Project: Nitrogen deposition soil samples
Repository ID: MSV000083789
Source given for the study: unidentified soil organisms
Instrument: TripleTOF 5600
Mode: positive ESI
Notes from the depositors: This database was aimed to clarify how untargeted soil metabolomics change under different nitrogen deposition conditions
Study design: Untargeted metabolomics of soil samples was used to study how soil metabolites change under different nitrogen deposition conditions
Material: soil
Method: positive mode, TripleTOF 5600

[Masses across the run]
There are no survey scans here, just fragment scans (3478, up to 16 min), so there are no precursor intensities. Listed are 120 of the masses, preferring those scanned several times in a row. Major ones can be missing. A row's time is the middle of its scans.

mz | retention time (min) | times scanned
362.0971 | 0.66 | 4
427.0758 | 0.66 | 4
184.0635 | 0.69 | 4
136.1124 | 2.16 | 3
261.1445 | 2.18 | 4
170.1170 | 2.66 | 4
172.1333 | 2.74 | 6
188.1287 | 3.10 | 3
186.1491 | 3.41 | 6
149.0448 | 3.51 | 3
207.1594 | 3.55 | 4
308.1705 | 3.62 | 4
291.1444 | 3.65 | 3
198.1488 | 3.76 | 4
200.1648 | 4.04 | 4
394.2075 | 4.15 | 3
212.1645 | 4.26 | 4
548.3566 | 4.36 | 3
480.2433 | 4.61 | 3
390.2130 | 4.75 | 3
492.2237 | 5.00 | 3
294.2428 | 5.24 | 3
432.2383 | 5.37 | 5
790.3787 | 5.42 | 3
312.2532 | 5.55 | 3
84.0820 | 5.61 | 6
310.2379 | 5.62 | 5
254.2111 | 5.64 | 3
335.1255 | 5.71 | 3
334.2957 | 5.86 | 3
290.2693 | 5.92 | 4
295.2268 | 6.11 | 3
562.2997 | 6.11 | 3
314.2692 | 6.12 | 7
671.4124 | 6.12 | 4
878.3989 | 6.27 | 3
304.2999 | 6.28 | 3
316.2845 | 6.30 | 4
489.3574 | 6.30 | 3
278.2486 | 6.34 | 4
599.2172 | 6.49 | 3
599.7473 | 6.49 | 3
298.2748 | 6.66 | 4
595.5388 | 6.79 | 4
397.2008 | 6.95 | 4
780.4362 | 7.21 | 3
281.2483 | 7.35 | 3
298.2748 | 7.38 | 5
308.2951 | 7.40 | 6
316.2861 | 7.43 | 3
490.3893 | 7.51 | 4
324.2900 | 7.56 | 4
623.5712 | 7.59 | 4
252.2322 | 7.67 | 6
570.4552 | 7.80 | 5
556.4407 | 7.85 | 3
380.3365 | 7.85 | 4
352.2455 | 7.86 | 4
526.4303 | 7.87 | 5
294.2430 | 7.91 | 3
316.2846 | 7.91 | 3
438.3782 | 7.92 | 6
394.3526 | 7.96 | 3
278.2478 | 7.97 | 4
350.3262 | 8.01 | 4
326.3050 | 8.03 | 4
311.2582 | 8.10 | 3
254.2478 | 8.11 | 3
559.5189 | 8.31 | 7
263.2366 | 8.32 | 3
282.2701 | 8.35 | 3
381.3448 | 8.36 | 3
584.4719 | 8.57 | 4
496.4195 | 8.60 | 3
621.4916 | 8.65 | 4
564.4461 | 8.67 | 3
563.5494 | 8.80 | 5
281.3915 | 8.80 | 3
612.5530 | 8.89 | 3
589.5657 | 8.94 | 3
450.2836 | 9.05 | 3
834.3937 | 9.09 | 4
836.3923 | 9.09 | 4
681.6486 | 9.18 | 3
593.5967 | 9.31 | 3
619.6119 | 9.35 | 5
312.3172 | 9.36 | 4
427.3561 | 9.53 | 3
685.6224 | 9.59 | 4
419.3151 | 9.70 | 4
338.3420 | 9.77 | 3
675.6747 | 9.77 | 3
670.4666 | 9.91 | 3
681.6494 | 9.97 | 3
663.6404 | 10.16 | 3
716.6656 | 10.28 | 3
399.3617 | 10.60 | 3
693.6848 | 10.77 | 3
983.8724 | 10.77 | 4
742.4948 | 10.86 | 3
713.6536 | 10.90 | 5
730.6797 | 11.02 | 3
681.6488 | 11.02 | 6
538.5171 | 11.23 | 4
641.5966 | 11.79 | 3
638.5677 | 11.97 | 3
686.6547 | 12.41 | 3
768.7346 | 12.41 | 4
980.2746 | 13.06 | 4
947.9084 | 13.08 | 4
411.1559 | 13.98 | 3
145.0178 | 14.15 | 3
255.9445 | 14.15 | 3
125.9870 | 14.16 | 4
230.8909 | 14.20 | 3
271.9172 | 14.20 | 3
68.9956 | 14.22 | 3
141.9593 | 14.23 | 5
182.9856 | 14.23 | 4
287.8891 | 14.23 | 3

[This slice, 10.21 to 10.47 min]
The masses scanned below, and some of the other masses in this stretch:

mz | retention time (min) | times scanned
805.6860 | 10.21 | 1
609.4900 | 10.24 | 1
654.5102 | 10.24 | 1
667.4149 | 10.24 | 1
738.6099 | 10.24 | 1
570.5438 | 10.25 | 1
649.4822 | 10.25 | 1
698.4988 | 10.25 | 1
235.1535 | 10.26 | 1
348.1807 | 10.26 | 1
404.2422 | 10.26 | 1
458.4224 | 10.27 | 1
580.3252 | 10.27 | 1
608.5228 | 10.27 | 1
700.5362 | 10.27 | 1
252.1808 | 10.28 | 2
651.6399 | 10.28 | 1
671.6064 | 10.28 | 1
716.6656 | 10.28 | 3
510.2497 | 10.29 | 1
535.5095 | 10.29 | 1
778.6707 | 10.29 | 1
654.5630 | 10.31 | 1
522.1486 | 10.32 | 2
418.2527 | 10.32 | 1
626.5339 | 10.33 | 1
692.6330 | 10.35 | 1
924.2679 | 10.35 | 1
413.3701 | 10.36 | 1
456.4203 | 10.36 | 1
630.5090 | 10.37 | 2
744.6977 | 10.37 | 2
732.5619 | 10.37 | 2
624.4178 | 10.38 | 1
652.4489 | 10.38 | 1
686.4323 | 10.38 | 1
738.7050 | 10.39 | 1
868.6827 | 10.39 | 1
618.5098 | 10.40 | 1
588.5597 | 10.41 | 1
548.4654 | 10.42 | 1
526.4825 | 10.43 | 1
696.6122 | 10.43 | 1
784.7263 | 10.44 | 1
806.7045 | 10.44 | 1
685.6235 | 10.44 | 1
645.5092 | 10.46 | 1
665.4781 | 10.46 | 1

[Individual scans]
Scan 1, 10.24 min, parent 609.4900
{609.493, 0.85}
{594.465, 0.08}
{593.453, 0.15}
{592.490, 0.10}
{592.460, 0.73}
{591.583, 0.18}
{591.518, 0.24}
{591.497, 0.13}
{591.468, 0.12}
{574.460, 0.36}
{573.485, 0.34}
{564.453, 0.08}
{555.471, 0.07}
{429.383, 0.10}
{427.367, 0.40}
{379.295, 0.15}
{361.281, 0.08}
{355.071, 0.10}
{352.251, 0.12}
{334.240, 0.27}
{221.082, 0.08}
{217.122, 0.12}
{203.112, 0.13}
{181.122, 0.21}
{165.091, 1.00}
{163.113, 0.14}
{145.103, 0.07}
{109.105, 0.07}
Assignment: Best ion formula, uncertain: C40H65O4+. A better scan would help confirm this.

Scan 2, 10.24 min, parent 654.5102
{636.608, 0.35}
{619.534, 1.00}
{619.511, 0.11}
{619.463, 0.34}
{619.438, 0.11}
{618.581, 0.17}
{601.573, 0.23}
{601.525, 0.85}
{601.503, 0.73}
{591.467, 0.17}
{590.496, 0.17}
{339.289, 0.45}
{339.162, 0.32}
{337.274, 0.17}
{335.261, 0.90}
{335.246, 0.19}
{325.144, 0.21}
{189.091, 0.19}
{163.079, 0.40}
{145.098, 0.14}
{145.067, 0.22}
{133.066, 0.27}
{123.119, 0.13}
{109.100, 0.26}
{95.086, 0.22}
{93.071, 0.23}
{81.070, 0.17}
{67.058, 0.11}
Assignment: Best ion formula, uncertain: C41H68NO5+. A better scan would help confirm this. Estimated probability 0.69.
Annotated peaks: 590.496 = C40H64NO2+ loss of CH2O2 + H2O | 339.289 = C21H39O3+ | 337.274 = C21H37O3+ | 325.144 = C20H21O4+ | 189.091 = C12H13O2+ | 145.067 = C10H9O+ | 133.066 = C9H9O+ | 123.119 = C9H15+ | 109.100 = C8H13+ | 95.086 = C7H11+ | 93.071 = C7H9+ | 81.070 = C6H9+

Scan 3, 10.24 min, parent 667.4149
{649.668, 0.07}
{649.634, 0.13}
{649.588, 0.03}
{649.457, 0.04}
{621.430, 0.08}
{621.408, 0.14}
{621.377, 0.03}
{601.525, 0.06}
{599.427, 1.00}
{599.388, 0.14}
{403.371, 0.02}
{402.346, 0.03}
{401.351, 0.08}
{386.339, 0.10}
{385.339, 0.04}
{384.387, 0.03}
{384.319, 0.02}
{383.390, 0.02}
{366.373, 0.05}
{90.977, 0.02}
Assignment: Losses from the precursor: CH2O2 to 621.408. Candidate ion formulas, none certain: C35H59N2O10+, score 0.14. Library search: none.

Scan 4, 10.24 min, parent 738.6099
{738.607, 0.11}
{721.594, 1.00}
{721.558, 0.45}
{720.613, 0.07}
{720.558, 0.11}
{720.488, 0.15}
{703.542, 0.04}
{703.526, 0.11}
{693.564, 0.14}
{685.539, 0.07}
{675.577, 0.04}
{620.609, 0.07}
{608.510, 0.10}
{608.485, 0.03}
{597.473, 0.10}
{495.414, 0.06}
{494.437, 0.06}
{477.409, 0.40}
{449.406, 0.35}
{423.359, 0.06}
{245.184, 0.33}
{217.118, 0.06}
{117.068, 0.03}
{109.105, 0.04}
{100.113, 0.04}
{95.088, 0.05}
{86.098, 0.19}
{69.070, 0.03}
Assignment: Best ion formula, uncertain: C41H80N5O6+. A better scan would help confirm this.

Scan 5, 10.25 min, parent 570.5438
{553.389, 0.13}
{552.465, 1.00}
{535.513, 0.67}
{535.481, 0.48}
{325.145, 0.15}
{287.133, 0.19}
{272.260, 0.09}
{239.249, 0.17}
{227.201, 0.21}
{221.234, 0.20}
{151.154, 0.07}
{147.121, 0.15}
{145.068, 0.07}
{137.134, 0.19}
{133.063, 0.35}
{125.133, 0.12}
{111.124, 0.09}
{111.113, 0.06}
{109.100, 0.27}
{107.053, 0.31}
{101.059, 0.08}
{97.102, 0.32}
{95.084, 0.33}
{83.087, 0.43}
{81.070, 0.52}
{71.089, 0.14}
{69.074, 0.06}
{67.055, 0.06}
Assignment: By mass alone: 137.134 C10H17+, 125.133 C9H17+, 97.102 C7H13+, 83.087 C6H11+, 81.070 C6H9+, 67.055 C5H7+. No confident formula. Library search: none.

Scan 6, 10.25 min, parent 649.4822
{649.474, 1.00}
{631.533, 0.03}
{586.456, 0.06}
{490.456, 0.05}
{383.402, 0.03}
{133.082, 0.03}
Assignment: Ion C40H66NaO5+, likely [M+Na]+ of C40H66O5; structure open. Another ion of the same compound would help confirm this. Estimated probability 0.80.

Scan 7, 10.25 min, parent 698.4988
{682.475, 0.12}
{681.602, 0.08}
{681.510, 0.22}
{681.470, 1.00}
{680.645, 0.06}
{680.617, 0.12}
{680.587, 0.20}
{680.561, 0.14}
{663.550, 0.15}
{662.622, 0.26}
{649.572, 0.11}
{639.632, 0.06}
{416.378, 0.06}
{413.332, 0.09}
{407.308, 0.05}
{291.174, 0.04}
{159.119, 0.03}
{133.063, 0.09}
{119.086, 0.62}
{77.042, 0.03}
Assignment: Losses from the precursor: NH3 to 681.470. By mass alone: 119.086 C9H11+. Candidate ion formulas, none certain: C42H68NO7+, score 0.30. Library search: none.

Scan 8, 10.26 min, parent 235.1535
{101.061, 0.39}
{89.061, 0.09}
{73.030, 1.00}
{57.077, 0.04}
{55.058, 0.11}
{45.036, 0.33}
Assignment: Ion C11H23O5+, likely [M+H]+ of C11H22O5; structure open. Estimated probability 0.96.
Structure candidates for C11H22O5 [M+H]+, most likely first: 20% 2-[2-(2-butoxyethoxy)ethoxy]ethyl formate, CCCCOCCOCCOCCOC=O | 80% not listed
Annotated peaks: 101.061 = C5H9O2+ | 89.061 = C4H9O2+ | 73.030 = C3H5O2+

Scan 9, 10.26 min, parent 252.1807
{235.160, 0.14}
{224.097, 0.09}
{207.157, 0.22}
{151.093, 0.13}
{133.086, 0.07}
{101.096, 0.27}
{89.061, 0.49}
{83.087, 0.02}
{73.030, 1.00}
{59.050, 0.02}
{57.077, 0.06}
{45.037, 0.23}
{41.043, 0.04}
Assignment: Tentatively 2-[2-(2-butoxyethoxy)ethoxy]ethyl formate, CCCCOCCOCCOCCOC=O (C11H22O5, [M+NH4]+). Estimated probability 0.52. Likely class: Carboxylic acids and derivatives.
Structure candidates for C11H22O5 [M+NH4]+, most likely first: 52% 2-[2-(2-butoxyethoxy)ethoxy]ethyl formate, CCCCOCCOCCOCCOC=O | 48% not listed
Annotated peaks: 207.157 = C10H23O4+ loss of CH3NO | 133.086 = C6H13O3+ | 101.096 = C6H13O+ | 89.061 = C4H9O2+ | 73.030 = C3H5O2+

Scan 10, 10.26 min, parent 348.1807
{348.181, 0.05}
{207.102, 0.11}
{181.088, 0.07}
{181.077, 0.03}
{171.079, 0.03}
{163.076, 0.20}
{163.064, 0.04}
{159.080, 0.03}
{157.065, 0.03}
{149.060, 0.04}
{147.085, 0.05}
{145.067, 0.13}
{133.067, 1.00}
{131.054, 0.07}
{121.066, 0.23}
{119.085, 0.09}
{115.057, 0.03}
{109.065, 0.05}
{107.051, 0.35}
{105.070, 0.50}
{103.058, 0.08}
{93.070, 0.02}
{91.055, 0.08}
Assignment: Ion C19H26NO5+, likely [M+NH4]+ of C19H22O5; structure open. Some main peaks are unassigned, so the spectrum may be mixed.

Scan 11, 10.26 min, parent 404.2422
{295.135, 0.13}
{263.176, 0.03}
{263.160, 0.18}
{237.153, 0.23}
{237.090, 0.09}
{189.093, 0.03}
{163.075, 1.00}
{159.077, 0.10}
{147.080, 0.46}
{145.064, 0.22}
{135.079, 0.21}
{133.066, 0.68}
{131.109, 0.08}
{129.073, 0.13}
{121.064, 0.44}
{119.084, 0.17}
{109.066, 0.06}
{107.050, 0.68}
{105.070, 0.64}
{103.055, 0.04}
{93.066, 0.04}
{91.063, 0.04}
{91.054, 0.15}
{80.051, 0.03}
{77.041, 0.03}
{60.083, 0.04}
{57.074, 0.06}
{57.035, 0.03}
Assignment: Ion C23H34NO5+, likely [M+H]+ of C23H33NO5; structure open. Estimated probability 0.88.
Annotated peaks: 163.075 = C10H11O2+ | 147.080 = C10H11O+ | 145.064 = C10H9O+ | 135.079 = C9H11O+ | 133.066 = C9H9O+ | 121.064 = C8H9O+ | 109.066 = C7H9O+ | 107.050 = C7H7O+ | 105.070 = C8H9+ | 91.054 = C7H7+

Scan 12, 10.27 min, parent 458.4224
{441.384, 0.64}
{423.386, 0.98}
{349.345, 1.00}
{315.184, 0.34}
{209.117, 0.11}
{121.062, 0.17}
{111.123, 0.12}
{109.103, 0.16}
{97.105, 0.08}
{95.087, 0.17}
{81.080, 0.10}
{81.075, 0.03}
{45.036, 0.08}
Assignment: Losses from the precursor: H2O + NH3 to 423.386. Candidate ion formulas, none certain: C27H56NO4+, score 0.61. If C27H56NO4+: assigned product ions: 423.386 C27H51O3+, 349.345 C24H45O+, 95.087 C7H11+. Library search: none.

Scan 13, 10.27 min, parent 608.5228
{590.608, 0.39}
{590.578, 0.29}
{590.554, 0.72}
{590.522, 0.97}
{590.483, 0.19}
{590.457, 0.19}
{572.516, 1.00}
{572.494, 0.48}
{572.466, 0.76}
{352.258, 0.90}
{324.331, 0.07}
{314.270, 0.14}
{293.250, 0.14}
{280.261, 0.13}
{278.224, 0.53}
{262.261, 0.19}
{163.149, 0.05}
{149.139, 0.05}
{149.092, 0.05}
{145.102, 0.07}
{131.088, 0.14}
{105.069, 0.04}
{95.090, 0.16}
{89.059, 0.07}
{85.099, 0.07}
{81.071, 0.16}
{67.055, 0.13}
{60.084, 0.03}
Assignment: By mass alone: 163.149 C12H19+, 89.059 C4H9O2+, 81.071 C6H9+, 67.055 C5H7+. No confident formula. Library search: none.

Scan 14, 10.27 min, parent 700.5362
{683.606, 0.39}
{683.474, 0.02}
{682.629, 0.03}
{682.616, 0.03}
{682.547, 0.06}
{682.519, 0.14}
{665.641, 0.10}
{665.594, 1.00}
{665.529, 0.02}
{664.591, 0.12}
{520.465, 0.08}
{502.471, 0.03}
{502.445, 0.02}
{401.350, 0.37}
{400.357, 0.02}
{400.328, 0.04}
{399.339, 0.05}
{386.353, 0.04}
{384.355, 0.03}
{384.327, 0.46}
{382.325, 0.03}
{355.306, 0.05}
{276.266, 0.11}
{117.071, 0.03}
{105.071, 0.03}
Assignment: Best ion formula, uncertain: C39H74NO9+. Some main peaks are unassigned, so the spectrum may be mixed.

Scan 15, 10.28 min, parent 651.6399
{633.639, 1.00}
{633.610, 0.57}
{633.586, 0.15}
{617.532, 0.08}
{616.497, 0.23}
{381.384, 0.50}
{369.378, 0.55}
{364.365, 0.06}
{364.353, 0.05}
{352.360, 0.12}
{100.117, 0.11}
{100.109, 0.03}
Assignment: Ion formula C41H83N2O3+; adduct and structure open. A better scan would help confirm this.

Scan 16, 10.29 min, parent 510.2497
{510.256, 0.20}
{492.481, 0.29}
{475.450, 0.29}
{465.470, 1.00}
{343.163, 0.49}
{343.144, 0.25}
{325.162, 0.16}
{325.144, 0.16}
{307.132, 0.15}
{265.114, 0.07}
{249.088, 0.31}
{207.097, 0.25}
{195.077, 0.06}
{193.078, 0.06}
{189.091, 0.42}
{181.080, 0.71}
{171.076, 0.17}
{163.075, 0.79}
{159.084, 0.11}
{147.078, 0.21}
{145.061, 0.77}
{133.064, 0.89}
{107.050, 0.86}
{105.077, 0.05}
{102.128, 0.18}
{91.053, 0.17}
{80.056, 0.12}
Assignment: Ion formula C29H36NO7+; adduct and structure open. A better scan would help confirm this.

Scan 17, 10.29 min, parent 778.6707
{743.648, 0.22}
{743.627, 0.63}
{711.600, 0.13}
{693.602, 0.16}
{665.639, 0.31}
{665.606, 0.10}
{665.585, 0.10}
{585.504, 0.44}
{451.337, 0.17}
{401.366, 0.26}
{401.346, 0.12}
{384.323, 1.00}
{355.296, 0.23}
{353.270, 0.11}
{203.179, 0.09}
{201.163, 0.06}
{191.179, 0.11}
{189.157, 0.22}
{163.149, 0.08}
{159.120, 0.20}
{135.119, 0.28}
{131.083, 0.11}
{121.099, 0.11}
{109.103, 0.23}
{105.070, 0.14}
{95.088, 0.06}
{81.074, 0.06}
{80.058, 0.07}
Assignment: By mass alone: 163.149 C12H19+, 109.103 C8H13+. No confident formula. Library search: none.

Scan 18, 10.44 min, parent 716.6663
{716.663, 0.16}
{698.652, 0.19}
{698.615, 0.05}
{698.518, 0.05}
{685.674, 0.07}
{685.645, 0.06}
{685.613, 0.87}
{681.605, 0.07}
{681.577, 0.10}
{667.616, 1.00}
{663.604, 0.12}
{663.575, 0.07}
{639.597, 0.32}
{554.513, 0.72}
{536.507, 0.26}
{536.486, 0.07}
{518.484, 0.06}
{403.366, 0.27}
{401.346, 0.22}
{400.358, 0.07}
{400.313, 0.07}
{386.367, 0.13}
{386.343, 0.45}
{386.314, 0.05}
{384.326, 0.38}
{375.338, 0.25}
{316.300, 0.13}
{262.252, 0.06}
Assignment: Losses from the precursor: H2O to 698.652. Candidate ion formulas, none certain: C45H86N3O3+, score 0.49. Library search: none.

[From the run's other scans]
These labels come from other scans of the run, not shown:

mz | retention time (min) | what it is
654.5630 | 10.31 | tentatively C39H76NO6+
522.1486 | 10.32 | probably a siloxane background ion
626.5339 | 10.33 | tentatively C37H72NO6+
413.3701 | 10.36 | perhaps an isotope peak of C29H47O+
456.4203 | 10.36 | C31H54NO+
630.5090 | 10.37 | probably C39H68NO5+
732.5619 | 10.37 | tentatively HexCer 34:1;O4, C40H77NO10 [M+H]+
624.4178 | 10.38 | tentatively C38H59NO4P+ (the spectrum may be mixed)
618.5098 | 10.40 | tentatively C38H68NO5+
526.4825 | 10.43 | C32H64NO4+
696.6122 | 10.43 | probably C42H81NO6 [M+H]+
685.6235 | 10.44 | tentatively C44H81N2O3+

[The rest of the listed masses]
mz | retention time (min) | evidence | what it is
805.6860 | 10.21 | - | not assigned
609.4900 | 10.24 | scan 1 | tentatively C40H65O4+
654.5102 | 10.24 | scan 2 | tentatively C41H68NO5+
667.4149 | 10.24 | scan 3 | not assigned
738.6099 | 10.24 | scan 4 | tentatively C41H80N5O6+
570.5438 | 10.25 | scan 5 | not assigned
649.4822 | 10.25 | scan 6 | probably C40H66O5 [M+Na]+
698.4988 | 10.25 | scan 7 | not assigned
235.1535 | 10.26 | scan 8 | probably C11H22O5 [M+H]+
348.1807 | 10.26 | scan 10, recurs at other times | probably C19H22O5 [M+NH4]+ (the spectrum may be mixed) (perhaps background, or a peak's tail)
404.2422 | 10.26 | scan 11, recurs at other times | probably C23H33NO5 [M+H]+ (perhaps background, or a peak's tail)
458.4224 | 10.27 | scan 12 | not assigned
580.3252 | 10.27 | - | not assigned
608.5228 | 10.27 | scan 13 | not assigned
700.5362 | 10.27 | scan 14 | tentatively C39H74NO9+ (the spectrum may be mixed)
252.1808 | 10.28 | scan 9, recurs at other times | tentatively 2-[2-(2-butoxyethoxy)ethoxy]ethyl formate, C11H22O5 [M+NH4]+, usually a lab contaminant (perhaps background, or a peak's tail)
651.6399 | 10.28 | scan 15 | probably C41H83N2O3+
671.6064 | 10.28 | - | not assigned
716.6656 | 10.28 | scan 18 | not assigned
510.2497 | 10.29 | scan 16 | probably C29H36NO7+
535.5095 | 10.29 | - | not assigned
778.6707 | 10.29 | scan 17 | not assigned
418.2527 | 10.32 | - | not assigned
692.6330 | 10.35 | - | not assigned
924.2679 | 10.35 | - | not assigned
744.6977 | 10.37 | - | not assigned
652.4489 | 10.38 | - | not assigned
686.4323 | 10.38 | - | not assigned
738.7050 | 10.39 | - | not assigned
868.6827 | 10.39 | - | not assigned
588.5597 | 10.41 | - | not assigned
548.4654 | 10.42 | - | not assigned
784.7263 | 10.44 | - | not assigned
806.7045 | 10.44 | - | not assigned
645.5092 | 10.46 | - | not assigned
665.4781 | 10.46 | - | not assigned